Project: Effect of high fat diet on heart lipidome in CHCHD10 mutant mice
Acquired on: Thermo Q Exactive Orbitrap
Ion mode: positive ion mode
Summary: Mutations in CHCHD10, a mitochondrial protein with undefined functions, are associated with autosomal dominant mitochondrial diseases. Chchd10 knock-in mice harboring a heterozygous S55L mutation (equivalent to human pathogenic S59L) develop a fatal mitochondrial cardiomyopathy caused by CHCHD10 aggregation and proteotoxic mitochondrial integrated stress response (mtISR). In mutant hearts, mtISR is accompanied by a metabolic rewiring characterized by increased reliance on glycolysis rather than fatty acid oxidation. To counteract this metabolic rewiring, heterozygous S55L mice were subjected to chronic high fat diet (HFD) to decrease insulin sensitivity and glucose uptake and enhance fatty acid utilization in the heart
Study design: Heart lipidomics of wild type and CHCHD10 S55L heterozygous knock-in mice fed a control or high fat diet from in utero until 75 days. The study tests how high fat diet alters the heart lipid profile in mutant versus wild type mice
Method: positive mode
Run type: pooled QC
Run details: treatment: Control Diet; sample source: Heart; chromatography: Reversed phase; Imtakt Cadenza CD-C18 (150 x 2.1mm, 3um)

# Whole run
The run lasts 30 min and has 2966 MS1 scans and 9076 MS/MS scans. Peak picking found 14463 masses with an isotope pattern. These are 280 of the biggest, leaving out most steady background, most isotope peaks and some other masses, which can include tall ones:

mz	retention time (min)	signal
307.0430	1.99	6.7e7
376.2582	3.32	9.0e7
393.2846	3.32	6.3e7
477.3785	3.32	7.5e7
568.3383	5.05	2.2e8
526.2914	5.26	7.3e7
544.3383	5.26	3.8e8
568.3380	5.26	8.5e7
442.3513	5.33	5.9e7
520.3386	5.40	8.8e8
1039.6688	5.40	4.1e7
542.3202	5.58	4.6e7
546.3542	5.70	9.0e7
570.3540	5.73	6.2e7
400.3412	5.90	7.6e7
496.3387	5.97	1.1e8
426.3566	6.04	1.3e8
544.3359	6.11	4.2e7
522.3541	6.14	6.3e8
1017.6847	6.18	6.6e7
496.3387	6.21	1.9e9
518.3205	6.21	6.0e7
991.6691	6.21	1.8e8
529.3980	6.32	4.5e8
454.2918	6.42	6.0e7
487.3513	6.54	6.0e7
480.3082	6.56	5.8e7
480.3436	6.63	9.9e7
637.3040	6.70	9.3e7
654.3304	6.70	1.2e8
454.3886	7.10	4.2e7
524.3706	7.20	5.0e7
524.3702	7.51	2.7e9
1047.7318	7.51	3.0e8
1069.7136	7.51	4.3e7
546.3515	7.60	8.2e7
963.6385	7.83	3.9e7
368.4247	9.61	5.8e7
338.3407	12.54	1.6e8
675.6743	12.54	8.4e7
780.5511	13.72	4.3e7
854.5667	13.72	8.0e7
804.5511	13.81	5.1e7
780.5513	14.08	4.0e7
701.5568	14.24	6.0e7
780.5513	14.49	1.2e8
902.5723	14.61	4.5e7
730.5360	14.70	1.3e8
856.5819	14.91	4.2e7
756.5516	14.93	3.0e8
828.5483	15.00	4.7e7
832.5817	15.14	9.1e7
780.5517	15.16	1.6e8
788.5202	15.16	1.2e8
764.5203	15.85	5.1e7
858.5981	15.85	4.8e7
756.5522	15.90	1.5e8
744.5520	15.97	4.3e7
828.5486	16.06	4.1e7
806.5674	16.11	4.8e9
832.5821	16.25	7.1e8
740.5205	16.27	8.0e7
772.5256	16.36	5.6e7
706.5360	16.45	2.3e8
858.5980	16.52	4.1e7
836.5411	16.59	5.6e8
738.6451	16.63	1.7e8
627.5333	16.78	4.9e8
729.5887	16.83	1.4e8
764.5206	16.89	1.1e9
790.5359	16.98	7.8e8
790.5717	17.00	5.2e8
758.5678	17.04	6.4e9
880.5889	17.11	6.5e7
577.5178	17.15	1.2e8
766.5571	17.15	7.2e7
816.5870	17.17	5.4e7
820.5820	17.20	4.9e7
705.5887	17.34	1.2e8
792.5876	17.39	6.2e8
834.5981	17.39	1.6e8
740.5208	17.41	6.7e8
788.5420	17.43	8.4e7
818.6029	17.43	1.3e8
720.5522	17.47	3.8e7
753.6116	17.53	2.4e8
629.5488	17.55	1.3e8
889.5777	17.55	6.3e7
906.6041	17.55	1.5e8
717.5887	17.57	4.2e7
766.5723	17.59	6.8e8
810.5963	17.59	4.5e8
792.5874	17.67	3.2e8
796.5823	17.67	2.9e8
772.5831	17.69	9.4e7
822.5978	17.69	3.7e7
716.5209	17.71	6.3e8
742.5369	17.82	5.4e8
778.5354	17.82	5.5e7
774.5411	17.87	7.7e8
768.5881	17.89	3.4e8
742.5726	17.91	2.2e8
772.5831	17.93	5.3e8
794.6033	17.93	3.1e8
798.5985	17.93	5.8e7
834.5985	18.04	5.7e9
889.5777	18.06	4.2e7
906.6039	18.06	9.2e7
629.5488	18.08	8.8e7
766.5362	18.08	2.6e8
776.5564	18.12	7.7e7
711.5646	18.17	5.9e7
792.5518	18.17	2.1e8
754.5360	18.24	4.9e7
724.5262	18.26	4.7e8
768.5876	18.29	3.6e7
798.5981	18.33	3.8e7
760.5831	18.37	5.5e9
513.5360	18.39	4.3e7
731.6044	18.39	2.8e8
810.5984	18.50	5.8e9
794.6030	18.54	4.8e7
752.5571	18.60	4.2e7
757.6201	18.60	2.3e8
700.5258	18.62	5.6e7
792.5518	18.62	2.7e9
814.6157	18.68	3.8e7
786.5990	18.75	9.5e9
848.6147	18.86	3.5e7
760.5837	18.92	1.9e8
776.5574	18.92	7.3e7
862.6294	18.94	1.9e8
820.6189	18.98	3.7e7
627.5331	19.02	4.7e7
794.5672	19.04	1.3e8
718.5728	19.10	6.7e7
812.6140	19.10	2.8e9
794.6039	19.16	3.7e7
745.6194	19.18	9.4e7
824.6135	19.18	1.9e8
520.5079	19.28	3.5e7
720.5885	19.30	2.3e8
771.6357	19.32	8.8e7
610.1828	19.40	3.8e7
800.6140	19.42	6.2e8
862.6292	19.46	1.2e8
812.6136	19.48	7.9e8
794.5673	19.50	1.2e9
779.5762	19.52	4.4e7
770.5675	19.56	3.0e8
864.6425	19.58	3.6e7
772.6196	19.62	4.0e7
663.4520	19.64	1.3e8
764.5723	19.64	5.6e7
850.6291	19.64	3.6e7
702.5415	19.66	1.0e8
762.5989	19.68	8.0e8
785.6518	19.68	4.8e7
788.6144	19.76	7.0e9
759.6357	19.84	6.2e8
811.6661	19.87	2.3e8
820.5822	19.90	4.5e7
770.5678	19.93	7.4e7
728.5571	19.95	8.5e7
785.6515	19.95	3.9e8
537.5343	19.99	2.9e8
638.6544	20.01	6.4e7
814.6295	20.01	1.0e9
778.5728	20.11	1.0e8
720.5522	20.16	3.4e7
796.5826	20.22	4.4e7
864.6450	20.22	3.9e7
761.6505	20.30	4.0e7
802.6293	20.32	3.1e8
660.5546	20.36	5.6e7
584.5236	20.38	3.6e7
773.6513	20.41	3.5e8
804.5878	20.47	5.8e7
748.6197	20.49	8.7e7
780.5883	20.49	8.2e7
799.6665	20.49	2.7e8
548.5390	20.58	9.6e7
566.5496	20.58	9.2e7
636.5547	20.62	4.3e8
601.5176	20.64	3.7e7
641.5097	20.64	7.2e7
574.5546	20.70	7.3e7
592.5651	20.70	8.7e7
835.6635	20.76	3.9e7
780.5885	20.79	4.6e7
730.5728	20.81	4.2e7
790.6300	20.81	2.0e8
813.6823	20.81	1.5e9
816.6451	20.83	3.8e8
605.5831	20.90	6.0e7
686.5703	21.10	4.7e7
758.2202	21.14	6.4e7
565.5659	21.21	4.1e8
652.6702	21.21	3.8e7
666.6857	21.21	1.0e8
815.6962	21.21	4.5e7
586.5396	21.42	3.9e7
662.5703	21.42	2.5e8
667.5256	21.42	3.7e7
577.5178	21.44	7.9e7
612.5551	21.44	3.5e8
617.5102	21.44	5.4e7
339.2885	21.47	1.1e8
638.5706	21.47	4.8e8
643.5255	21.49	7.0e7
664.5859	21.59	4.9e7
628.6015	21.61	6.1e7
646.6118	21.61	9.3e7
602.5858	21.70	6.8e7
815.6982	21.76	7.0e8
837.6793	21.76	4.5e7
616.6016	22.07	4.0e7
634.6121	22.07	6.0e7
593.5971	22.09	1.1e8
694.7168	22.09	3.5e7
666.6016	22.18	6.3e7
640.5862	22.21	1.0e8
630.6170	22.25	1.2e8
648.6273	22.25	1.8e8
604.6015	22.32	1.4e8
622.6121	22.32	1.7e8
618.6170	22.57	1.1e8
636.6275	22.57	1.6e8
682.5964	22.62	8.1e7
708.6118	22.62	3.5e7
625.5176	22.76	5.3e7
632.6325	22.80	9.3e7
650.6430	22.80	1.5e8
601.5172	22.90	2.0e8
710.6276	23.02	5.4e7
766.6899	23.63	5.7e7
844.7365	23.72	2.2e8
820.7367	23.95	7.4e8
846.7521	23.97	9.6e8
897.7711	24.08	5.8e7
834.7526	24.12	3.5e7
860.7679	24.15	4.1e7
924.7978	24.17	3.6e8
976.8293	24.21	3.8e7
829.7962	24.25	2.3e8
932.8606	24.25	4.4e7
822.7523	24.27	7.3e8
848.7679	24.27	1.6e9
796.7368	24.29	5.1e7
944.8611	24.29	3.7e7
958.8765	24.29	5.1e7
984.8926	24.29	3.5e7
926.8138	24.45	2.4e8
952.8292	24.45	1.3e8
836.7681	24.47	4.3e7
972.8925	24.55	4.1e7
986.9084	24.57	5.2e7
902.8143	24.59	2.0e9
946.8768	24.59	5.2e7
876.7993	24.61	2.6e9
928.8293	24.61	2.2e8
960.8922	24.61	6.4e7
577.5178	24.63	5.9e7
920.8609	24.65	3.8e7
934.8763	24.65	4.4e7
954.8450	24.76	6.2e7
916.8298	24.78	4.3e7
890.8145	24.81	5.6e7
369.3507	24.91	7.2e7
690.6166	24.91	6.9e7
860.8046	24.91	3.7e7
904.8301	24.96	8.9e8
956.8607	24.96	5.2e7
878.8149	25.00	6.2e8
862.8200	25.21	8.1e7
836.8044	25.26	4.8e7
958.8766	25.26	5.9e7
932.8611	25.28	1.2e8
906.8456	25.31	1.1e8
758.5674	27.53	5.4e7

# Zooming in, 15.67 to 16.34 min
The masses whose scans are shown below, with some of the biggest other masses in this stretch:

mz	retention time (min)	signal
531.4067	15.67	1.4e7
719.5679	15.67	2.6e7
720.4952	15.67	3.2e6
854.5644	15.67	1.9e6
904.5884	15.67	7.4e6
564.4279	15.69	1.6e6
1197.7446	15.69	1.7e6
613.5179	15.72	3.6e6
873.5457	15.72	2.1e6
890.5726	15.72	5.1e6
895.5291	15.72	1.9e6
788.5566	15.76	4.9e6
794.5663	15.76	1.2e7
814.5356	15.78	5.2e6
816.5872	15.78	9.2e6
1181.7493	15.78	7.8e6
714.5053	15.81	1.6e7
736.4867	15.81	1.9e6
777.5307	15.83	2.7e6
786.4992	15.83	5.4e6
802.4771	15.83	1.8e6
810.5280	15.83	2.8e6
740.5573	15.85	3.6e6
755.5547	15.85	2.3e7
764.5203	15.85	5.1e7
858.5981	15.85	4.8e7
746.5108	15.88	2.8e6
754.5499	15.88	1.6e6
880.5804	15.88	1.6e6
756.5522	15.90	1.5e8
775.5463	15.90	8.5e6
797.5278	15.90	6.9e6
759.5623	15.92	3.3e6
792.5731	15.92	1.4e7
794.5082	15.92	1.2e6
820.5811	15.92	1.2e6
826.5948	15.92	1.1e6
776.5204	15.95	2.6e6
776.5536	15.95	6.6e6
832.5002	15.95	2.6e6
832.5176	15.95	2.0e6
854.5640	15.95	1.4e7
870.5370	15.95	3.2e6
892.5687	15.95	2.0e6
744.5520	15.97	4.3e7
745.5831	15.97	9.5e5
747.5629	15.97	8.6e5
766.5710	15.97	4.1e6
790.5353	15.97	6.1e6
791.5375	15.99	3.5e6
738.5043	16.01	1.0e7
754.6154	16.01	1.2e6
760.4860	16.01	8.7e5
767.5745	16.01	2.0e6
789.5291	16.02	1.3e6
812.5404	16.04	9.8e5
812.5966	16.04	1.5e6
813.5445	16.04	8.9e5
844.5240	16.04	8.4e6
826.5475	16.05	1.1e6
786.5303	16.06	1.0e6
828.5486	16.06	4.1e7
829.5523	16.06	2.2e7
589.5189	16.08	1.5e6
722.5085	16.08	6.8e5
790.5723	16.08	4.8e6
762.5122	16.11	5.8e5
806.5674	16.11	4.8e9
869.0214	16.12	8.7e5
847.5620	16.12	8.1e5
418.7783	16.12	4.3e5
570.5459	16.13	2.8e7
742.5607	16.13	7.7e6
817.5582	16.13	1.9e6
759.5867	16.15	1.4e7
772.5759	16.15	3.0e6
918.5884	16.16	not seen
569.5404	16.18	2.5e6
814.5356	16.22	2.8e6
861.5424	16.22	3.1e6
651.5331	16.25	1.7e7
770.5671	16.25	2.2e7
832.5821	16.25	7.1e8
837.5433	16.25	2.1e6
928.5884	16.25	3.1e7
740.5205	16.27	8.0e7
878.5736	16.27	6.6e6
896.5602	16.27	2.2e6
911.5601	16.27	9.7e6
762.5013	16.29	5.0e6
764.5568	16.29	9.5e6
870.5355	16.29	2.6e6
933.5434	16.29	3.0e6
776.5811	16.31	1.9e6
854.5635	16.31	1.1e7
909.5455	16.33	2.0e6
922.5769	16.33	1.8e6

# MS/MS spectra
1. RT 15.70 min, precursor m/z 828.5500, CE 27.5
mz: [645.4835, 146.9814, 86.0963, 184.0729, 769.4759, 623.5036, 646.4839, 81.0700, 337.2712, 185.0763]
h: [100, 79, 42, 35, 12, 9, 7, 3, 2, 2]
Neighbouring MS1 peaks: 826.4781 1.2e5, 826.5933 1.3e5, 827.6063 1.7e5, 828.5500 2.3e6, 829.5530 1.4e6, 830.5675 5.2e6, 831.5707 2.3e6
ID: Ion C46H80NNaO8P+, likely [M+Na]+ of C46H80NO8P; structure open. Likely class: Glycerophospholipids.
Peak assignments: m/z 769.4759 C43H71NaO8P+ | m/z 623.5036 C41H67O4+ | m/z 146.9814 C2H5NaO4P+ | m/z 86.0963 C5H12N+

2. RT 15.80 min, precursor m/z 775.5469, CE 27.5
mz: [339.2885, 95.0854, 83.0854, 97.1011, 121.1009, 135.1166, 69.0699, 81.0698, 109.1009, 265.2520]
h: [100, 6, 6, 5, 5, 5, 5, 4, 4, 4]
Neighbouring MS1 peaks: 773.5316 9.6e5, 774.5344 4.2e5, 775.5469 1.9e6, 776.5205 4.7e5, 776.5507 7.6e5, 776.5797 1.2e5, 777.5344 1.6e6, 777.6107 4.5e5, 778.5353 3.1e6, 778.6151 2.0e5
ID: Ion C42H80O10P+, likely [M+H]+ of C42H79O10P; structure open.
Peak assignments: m/z 339.2885 C21H39O3+ | m/z 135.1166 C10H15+ | m/z 121.1009 C9H13+ | m/z 109.1009 C8H13+ | m/z 97.1011 C7H13+ | m/z 95.0854 C7H11+ | m/z 83.0854 C6H11+ | m/z 81.0698 C6H9+ | m/z 69.0699 C5H9+

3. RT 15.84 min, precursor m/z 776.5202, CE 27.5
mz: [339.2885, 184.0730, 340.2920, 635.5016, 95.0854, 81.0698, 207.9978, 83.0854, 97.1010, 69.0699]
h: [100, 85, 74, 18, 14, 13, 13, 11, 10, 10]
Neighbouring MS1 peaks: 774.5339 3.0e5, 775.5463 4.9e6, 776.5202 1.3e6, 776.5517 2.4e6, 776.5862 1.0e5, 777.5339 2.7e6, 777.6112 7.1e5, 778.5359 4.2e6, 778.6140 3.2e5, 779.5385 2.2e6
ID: Best ion formula, uncertain: C44H75NO8P+. Likely class: Glycerophospholipids. The spectrum may be mixed.
Peak assignments: m/z 635.5016 C42H67O4+ | m/z 339.2885 C21H39O3+ | m/z 97.1010 C7H13+ | m/z 95.0854 C7H11+ | m/z 83.0854 C6H11+ | m/z 81.0698 C6H9+ | m/z 69.0699 C5H9+

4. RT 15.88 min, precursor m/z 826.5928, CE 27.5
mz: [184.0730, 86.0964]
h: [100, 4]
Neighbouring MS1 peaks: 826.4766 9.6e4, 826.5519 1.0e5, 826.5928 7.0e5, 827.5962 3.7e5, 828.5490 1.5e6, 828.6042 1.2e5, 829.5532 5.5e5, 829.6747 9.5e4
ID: Likely the lipid PC 38:4;O (C46H84NO9P, [M+H]+).

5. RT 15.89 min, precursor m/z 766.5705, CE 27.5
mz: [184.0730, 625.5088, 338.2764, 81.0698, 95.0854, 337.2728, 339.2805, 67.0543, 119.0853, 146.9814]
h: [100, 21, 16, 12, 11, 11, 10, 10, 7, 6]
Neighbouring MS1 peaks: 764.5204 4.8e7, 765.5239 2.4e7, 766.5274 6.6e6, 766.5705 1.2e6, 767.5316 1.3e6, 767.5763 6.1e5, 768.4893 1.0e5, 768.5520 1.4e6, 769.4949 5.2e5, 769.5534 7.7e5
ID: Best ion formula, uncertain: C44H81NO7P+. The spectrum may be mixed.
Peak assignments: m/z 337.2728 C21H37O3+ | m/z 119.0853 C9H11+ | m/z 95.0854 C7H11+ | m/z 81.0698 C6H9+ | m/z 67.0543 C5H7+

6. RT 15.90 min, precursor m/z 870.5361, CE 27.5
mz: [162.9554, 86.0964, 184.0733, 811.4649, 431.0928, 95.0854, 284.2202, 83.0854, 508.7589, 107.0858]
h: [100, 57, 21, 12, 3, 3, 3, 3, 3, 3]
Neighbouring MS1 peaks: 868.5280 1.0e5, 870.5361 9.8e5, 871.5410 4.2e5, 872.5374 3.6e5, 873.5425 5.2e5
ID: Losses from the precursor: C3H9N to 811.4649. Low-mass fragments fit 86.0964 C5H12N+.

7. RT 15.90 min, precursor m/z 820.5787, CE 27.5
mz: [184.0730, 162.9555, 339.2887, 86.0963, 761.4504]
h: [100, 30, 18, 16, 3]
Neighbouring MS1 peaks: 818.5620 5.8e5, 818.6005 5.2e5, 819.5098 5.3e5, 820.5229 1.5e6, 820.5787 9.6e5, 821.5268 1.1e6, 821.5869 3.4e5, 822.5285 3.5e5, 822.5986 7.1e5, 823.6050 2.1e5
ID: Ion C47H83NO8P+, likely [M+H]+ of C47H82NO8P; structure open. Likely class: Glycerophospholipids.
Peak assignments: m/z 339.2887 C21H39O3+ | m/z 86.0963 C5H12N+

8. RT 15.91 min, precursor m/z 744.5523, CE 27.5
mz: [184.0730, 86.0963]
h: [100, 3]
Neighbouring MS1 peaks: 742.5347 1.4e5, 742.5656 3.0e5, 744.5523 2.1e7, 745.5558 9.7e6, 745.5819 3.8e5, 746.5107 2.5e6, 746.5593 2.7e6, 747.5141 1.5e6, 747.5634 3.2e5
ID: Ion C41H79NO8P+, likely [M+H]+ of C41H78NO8P; structure open. Likely class: Glycerophospholipids.

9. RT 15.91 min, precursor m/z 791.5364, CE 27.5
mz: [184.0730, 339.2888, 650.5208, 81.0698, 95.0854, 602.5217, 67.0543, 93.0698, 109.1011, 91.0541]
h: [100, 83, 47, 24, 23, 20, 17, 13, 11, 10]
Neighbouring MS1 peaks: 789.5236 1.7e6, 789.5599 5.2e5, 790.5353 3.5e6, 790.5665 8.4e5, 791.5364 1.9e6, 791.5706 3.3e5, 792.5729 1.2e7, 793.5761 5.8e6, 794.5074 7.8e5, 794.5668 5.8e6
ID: Best ion formula, uncertain: C45H77NO8P+. The selected precursor is its M+1 isotope peak.

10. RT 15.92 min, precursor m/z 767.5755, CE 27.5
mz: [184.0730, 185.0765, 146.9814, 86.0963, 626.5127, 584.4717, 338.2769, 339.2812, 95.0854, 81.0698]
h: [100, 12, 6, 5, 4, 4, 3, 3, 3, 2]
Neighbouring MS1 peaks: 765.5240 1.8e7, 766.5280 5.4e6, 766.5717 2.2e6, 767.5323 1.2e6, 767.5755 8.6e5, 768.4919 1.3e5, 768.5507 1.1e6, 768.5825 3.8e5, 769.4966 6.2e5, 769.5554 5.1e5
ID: Best ion formula, uncertain: C44H81NO7P+. The selected precursor is its M+1 isotope peak. The spectrum may be mixed.

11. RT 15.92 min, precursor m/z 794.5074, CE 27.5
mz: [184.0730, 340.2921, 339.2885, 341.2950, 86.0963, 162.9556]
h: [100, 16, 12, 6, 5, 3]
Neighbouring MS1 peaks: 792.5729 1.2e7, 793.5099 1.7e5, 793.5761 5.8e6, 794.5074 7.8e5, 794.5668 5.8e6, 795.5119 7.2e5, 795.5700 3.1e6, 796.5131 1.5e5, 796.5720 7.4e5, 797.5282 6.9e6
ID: Likely the lipid PC 34:3 (C42H78NO8P, [M+K]+). Another ion of the same compound would help confirm this. The spectrum may be mixed.
Peak assignments: m/z 339.2885 C21H39O3+ | m/z 86.0963 C5H12N+

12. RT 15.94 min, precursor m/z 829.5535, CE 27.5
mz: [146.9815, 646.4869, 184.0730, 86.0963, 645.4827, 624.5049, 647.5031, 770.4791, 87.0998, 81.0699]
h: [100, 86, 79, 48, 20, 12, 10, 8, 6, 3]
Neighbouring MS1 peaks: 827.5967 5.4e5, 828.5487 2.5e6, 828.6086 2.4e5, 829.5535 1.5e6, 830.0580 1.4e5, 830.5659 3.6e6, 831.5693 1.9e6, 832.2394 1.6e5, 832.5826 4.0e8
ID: Tentatively the lipid PC 38:6 (C46H80NO8P, [M+Na]+). The selected precursor is its M+1 isotope peak.

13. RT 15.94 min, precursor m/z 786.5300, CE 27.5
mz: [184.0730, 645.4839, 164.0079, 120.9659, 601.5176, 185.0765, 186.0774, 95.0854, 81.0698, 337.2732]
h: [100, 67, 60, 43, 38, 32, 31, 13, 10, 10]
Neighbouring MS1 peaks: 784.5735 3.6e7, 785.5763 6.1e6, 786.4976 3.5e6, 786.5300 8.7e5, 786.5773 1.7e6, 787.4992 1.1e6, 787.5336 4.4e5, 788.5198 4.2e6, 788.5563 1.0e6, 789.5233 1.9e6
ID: Low-mass fragments fit 95.0854 C7H11+, 81.0698 C6H9+. The spectrum may be mixed.

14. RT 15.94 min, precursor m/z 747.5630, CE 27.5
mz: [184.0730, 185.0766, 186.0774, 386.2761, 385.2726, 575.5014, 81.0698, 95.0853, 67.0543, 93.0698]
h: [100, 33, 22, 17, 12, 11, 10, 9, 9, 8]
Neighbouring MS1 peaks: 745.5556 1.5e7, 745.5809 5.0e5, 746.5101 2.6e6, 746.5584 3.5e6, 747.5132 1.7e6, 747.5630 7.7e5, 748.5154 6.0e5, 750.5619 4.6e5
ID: Tentatively the lipid PC 32:2 (C40H76NO8P, [M+NH4]+). The spectrum may be mixed.
Peak assignments: m/z 575.5014 C37H67O4+ | m/z 385.2726 C25H37O3+ | m/z 95.0853 C7H11+ | m/z 93.0698 C7H9+ | m/z 81.0698 C6H9+ | m/z 67.0543 C5H7+

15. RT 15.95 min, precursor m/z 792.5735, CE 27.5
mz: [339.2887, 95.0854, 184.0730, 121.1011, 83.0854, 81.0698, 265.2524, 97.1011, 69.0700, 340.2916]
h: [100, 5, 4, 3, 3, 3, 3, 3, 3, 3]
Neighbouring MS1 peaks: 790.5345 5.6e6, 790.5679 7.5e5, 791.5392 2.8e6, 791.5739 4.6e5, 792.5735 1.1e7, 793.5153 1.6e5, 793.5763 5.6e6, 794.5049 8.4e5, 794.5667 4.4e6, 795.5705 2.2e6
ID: Comes out with scan 2, and together they fit one molecule, C42H79O10P, as [M+H]+ there and [M+NH4]+ here. So this ion is probably C42H83NO10P+.
Peak assignments: m/z 339.2887 C21H39O3+ | m/z 95.0854 C7H11+

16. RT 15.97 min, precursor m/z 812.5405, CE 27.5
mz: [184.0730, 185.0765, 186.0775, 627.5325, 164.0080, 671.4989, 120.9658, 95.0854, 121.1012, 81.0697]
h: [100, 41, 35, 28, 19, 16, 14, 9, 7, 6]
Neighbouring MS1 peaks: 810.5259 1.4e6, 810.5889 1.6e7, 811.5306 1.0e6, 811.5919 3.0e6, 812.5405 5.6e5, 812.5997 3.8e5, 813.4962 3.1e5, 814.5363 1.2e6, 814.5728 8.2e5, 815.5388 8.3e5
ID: Likely the lipid PS 38:4 (C44H78NO10P, [M+H]+).
Peak assignments: m/z 671.4989 C38H72O7P+ | m/z 627.5325 C41H71O4+ | m/z 121.1012 C9H13+ | m/z 95.0854 C7H11+ | m/z 81.0697 C6H9+

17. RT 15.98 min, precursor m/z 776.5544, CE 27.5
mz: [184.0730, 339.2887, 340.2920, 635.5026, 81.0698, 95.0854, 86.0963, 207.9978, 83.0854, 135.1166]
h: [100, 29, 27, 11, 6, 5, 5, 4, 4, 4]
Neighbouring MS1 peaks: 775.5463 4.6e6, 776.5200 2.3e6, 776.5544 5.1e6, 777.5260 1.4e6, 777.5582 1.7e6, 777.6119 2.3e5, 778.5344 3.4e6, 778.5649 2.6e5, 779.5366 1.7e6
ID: Level 4: C45H79NO7P+.
Peak assignments: m/z 635.5026 C42H67O4+ | m/z 339.2887 C21H39O3+ | m/z 135.1166 C10H15+ | m/z 95.0854 C7H11+ | m/z 86.0963 C5H12N+ | m/z 83.0854 C6H11+ | m/z 81.0698 C6H9+

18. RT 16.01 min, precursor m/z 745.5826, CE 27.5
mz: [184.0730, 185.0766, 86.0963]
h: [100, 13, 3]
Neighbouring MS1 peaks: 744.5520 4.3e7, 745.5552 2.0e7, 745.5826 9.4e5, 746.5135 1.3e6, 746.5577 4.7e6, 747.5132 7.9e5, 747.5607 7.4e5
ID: Ion C41H82N2O7P+, likely [M+H]+ of C41H81N2O7P; structure open. The spectrum may be mixed.

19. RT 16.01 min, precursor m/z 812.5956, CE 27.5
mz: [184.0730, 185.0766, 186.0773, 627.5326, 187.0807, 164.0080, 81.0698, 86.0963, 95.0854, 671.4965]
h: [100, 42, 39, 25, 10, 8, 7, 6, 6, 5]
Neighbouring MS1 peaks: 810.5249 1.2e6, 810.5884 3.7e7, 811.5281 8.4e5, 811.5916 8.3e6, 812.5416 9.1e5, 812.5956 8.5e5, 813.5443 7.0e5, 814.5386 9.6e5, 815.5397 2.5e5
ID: Low-mass fragments fit 95.0854 C7H11+, 86.0963 C5H12N+, 81.0698 C6H9+. The spectrum may be mixed.

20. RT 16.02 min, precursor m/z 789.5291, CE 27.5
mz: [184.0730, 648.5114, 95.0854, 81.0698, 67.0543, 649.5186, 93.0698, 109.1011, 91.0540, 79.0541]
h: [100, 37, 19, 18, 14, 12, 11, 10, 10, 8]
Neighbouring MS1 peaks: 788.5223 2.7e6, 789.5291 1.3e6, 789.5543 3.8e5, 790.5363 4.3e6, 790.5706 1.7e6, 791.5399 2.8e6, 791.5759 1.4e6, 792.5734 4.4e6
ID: Losses from the precursor: C2H8NO4P to 648.5114. Low-mass fragments fit 109.1011 C8H13+, 95.0854 C7H11+, 93.0698 C7H9+, 91.0540 C7H7+, 81.0698 C6H9+, 79.0541 C6H7+, 67.0543 C5H7+.

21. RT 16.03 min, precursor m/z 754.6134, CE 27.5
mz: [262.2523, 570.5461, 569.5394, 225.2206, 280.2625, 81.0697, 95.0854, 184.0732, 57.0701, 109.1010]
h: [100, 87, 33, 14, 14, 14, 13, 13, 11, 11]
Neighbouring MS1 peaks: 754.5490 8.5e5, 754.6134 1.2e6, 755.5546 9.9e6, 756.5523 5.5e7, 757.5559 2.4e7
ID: Low-mass fragments fit 109.1010 C8H13+, 95.0854 C7H11+, 81.0697 C6H9+, 57.0701 C4H9+.

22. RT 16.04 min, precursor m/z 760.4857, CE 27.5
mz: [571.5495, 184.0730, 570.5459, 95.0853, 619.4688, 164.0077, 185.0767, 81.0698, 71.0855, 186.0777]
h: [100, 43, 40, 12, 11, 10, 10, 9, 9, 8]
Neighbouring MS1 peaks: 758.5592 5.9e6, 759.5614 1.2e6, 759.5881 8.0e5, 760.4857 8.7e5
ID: Composition C41H72NNaO8P+; not identified further. Another ion of the same compound would help confirm this.

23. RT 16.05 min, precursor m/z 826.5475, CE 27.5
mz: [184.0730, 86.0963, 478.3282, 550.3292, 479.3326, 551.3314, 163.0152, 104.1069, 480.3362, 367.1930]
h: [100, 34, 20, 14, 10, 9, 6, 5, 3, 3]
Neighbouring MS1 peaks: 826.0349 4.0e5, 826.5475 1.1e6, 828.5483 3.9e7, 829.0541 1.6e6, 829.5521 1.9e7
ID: Low-mass fragments fit 104.1069 C5H14NO+, 86.0963 C5H12N+.

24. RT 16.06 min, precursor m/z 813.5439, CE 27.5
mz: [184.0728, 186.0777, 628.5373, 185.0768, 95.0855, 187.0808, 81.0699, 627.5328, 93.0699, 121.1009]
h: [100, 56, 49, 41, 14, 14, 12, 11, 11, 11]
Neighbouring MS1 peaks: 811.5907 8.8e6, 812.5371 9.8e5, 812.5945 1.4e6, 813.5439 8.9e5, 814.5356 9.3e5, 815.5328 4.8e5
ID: Low-mass fragments fit 121.1009 C9H13+, 95.0855 C7H11+, 93.0699 C7H9+, 81.0699 C6H9+.

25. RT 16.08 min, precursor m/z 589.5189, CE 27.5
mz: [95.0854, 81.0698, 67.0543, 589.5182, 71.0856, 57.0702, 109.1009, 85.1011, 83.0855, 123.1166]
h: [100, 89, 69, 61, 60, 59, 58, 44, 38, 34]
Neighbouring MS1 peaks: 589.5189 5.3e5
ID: Ion C38H69O4+, likely [M+H-H2O]+ of C38H70O5; structure open. Likely class: Glycerolipids.
Peak assignments: m/z 589.5182 C38H69O4+ precursor | m/z 123.1166 C9H15+ | m/z 109.1009 C8H13+ | m/z 95.0854 C7H11+ | m/z 85.1011 C6H13+ | m/z 83.0855 C6H11+ | m/z 81.0698 C6H9+ | m/z 71.0856 C5H11+ | m/z 67.0543 C5H7+ | m/z 57.0702 C4H9+

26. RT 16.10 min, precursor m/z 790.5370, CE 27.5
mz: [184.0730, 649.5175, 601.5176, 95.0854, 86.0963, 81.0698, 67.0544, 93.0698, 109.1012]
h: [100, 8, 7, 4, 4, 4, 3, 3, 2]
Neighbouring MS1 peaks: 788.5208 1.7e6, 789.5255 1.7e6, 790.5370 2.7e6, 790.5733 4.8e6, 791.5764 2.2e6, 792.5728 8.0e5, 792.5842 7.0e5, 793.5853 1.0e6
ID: Composition C45H77NO8P+; not identified further. Likely class: Glycerophospholipids.
Peak assignments: m/z 649.5175 C43H69O4+ | m/z 601.5176 C39H69O4+ | m/z 95.0854 C7H11+ | m/z 86.0963 C5H12N+

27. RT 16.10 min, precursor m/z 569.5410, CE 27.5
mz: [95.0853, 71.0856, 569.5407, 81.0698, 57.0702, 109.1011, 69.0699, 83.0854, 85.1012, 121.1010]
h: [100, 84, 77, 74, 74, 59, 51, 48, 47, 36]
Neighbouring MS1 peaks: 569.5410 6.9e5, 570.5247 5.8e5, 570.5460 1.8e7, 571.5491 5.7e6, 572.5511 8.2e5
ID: Low-mass fragments fit 121.1010 C9H13+, 109.1011 C8H13+, 95.0853 C7H11+, 85.1012 C6H13+, 83.0854 C6H11+, 81.0698 C6H9+, 71.0856 C5H11+, 69.0699 C5H9+, 57.0702 C4H9+.

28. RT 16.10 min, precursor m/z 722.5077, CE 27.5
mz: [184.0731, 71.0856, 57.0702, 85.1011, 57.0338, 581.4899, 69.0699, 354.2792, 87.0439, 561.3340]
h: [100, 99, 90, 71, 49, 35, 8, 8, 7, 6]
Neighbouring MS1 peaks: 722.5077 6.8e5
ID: The ion is best explained as C41H73NO7P+.
Peak assignments: m/z 354.2792 C24H36NO+ | m/z 87.0439 C4H7O2+ | m/z 85.1011 C6H13+ | m/z 71.0856 C5H11+ | m/z 69.0699 C5H9+ | m/z 57.0702 C4H9+ | m/z 57.0338 C3H5O+

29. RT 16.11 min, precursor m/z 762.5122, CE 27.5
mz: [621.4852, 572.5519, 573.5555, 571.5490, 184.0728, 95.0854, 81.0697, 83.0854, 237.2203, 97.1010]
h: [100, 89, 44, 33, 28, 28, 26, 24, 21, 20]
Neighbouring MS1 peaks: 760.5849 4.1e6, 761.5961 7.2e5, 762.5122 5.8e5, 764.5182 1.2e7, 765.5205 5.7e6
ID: Low-mass fragments fit 97.1010 C7H13+, 95.0854 C7H11+, 83.0854 C6H11+, 81.0697 C6H9+.

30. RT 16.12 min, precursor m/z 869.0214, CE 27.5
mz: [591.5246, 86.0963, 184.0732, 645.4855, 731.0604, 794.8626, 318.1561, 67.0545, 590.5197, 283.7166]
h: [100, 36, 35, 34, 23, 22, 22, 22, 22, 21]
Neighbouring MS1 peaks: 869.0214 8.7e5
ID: Low-mass fragments fit 86.0963 C5H12N+, 67.0545 C5H7+.

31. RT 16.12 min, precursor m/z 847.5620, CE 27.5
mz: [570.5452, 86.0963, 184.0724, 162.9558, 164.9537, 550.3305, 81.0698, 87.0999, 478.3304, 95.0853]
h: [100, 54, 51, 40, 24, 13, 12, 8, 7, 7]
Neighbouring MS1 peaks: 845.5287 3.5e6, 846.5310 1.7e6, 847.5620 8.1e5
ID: Low-mass fragments fit 95.0853 C7H11+, 86.0963 C5H12N+, 81.0698 C6H9+.

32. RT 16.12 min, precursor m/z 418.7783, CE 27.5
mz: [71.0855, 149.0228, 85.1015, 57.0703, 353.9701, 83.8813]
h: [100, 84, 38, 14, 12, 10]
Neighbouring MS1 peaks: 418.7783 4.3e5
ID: Low-mass fragments fit 85.1015 C6H13+, 71.0855 C5H11+, 57.0703 C4H9+.

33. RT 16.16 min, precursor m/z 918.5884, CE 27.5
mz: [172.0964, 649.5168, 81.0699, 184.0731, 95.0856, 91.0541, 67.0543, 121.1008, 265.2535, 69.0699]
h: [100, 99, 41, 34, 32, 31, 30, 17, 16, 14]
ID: Low-mass fragments fit 172.0964 C8H14NO3+, 121.1008 C9H13+, 95.0856 C7H11+, 91.0541 C7H7+, 81.0699 C6H9+, 69.0699 C5H9+, 67.0543 C5H7+. Possible markers: 91.0541 (benzyl or tropylium).

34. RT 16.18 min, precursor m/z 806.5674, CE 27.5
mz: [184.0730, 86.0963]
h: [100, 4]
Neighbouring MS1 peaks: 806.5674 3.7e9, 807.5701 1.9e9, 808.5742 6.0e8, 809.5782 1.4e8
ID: This mass peaks at the same time as that of scan 1, and together they fit one molecule, C46H80NO8P, as [M+Na]+ there and [M+H]+ here. Lipid PC 38:6 (C46H80NO8P, [M+H]+); chains and positions are not fixed.
Peak assignments: m/z 86.0963 C5H12N+

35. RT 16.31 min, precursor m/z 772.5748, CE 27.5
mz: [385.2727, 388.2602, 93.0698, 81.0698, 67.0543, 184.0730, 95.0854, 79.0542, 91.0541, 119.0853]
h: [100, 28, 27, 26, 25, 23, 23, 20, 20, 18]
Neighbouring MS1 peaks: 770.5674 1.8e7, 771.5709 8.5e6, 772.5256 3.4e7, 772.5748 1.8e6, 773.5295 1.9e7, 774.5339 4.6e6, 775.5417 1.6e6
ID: Best ion formula, uncertain: C43H81NO8P+. Likely class: Glycerophospholipids. The selected precursor is its M+2 isotope peak. The spectrum may be mixed.

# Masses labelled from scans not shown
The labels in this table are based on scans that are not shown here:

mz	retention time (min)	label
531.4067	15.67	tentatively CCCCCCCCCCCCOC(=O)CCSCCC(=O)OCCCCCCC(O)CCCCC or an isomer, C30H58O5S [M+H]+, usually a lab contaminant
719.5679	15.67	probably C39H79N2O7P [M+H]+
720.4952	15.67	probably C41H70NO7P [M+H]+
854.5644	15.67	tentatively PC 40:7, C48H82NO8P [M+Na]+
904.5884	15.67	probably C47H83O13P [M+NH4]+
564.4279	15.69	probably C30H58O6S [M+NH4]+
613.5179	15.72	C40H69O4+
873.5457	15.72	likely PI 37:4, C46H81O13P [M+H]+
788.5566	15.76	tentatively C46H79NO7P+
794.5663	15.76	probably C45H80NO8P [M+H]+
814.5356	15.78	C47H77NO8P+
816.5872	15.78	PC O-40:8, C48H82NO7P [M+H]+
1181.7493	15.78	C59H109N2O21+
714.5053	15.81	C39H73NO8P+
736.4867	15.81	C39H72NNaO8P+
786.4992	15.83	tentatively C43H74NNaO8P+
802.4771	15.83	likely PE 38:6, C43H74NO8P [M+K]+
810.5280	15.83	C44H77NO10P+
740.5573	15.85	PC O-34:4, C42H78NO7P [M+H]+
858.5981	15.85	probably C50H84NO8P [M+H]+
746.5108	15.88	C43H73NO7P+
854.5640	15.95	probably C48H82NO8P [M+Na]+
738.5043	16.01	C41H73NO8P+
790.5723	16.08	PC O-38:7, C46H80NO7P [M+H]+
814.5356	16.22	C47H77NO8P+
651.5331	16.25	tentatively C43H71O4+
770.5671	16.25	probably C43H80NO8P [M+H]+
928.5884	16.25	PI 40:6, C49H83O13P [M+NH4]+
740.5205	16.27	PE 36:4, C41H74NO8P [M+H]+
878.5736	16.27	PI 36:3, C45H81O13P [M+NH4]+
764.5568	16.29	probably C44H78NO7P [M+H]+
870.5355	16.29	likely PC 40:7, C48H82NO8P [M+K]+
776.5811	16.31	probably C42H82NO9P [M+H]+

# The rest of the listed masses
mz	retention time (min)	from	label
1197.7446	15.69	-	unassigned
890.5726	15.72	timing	probably [M+NH4]+ of the molecule that gives 873.5457 (likely PI 37:4)
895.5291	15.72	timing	probably [M+Na]+ of the molecule that gives 873.5457 (likely PI 37:4)
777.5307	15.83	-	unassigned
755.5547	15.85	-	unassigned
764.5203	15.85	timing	probably [M+H]+ of the molecule that gives 802.4771 (likely PE 38:6)
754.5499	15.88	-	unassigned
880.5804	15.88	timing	probably [M+Na]+ of the molecule that gives 858.5981 (C50H84NO8P)
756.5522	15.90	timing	probably [M+H]+ of the molecule that gives 794.5082 (likely PC 34:3)
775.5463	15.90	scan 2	probably C42H79O10P [M+H]+
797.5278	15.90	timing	probably [M+Na]+ of the molecule that gives 775.5463 (C42H79O10P)
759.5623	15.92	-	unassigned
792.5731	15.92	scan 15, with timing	probably [M+NH4]+ of the molecule that gives 775.5463 (C42H79O10P)
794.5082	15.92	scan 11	likely PC 34:3, C42H78NO8P [M+K]+ (the spectrum may be mixed)
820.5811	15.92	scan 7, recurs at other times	probably C47H82NO8P [M+H]+ (perhaps background, or a peak's tail)
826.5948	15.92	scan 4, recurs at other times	likely PC 38:4;O, C46H84NO9P [M+H]+ (perhaps background, or a peak's tail)
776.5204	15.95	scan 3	tentatively C44H75NO8P+ (the spectrum may be mixed)
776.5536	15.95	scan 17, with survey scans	probably an isotope peak of 775.5463, and not the ion that its scan alone suggests
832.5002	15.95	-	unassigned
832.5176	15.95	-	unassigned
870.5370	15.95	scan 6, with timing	probably [M+K]+ of the molecule that gives 854.5640 (C48H82NO8P)
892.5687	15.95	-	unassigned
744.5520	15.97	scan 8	probably C41H78NO8P [M+H]+
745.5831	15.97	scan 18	probably C41H81N2O7P [M+H]+ (the spectrum may be mixed)
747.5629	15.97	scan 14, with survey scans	probably an isotope peak of 744.5520, and not the ion that its scan alone suggests
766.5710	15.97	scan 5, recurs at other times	tentatively C44H81NO7P+ (the spectrum may be mixed) (perhaps background, or a peak's tail)
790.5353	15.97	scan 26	C45H77NO8P+
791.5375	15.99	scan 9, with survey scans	probably an isotope peak of 790.5353
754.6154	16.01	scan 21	unassigned
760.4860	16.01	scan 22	probably C41H72NNaO8P+
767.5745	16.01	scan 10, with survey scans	probably an isotope peak of 766.5710
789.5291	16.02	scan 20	unassigned
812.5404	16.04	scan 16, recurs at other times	likely PS 38:4, C44H78NO10P [M+H]+ (perhaps background, or a peak's tail)
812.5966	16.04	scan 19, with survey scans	probably an isotope peak of 806.5674
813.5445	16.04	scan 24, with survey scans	probably an isotope peak of 812.5404
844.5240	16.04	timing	probably [M+K]+ of the molecule that gives 806.5674 (PC 38:6)
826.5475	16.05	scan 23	unassigned
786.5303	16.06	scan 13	unassigned
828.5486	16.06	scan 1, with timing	probably [M+Na]+ of the molecule that gives 806.5674 (PC 38:6)
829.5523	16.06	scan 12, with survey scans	probably an isotope peak of 828.5486
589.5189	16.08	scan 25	probably C38H70O5 [M+H-H2O]+
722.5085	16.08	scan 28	C41H73NO7P+
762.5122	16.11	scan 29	unassigned
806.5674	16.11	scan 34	PC 38:6, C46H80NO8P [M+H]+
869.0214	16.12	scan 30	unassigned
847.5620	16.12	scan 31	unassigned
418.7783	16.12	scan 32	unassigned
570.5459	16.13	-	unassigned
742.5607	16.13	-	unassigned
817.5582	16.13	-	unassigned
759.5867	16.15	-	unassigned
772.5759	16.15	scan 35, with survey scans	probably an isotope peak of 770.5671
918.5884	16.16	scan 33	unassigned
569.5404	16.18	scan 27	unassigned
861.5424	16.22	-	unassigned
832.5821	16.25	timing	probably [M+H]+ of the molecule that gives 870.5355 (likely PC 40:7)
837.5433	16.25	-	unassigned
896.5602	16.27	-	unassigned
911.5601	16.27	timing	probably [M+H]+ of the molecule that gives 928.5884 (PI 40:6)
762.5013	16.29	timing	probably [M+Na]+ of the molecule that gives 740.5205 (PE 36:4)
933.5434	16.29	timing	probably [M+Na]+ of the molecule that gives 928.5884 (PI 40:6)
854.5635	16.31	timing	probably [M+Na]+ of the molecule that gives 870.5355 (likely PC 40:7)
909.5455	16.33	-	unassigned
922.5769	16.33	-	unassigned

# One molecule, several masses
- At 15.72 min, 3 masses probably come from one molecule, likely PI 37:4 (C46H81O13P): 873.5457 [M+H]+, 895.5291 [M+Na]+ and 890.5726 [M+NH4]+.
- At 15.83 min, 2 masses probably come from one molecule, likely PE 38:6 (C43H74NO8P): 802.4771 [M+K]+ and 764.5203 [M+H]+.
- At 15.85 min, 2 masses probably come from one molecule, C50H84NO8P: 858.5981 [M+H]+ and 880.5804 [M+Na]+.
- At 15.90 min, 3 masses probably come from one molecule, C42H79O10P: 775.5463 [M+H]+, 797.5278 [M+Na]+ and 792.5731 [M+NH4]+.
- At 15.92 min, 2 masses probably come from one molecule, likely PC 34:3 (C42H78NO8P): 794.5082 [M+K]+ and 756.5522 [M+H]+.
- At 15.95 min, 2 masses probably come from one molecule, C48H82NO8P: 854.5640 [M+Na]+ and 870.5370 [M+K]+.
- At 16.11 min, 3 masses probably come from one molecule, PC 38:6 (C46H80NO8P): 806.5674 [M+H]+, 828.5486 [M+Na]+ and 844.5240 [M+K]+.
- At 16.25 min, 3 masses probably come from one molecule, PI 40:6 (C49H83O13P): 928.5884 [M+NH4]+, 911.5601 [M+H]+ and 933.5434 [M+Na]+.
- At 16.27 min, 2 masses probably come from one molecule, PE 36:4 (C41H74NO8P): 740.5205 [M+H]+ and 762.5013 [M+Na]+.
- At 16.29 min, 3 masses probably come from one molecule, likely PC 40:7 (C48H82NO8P): 870.5355 [M+K]+, 832.5821 [M+H]+ and 854.5635 [M+Na]+.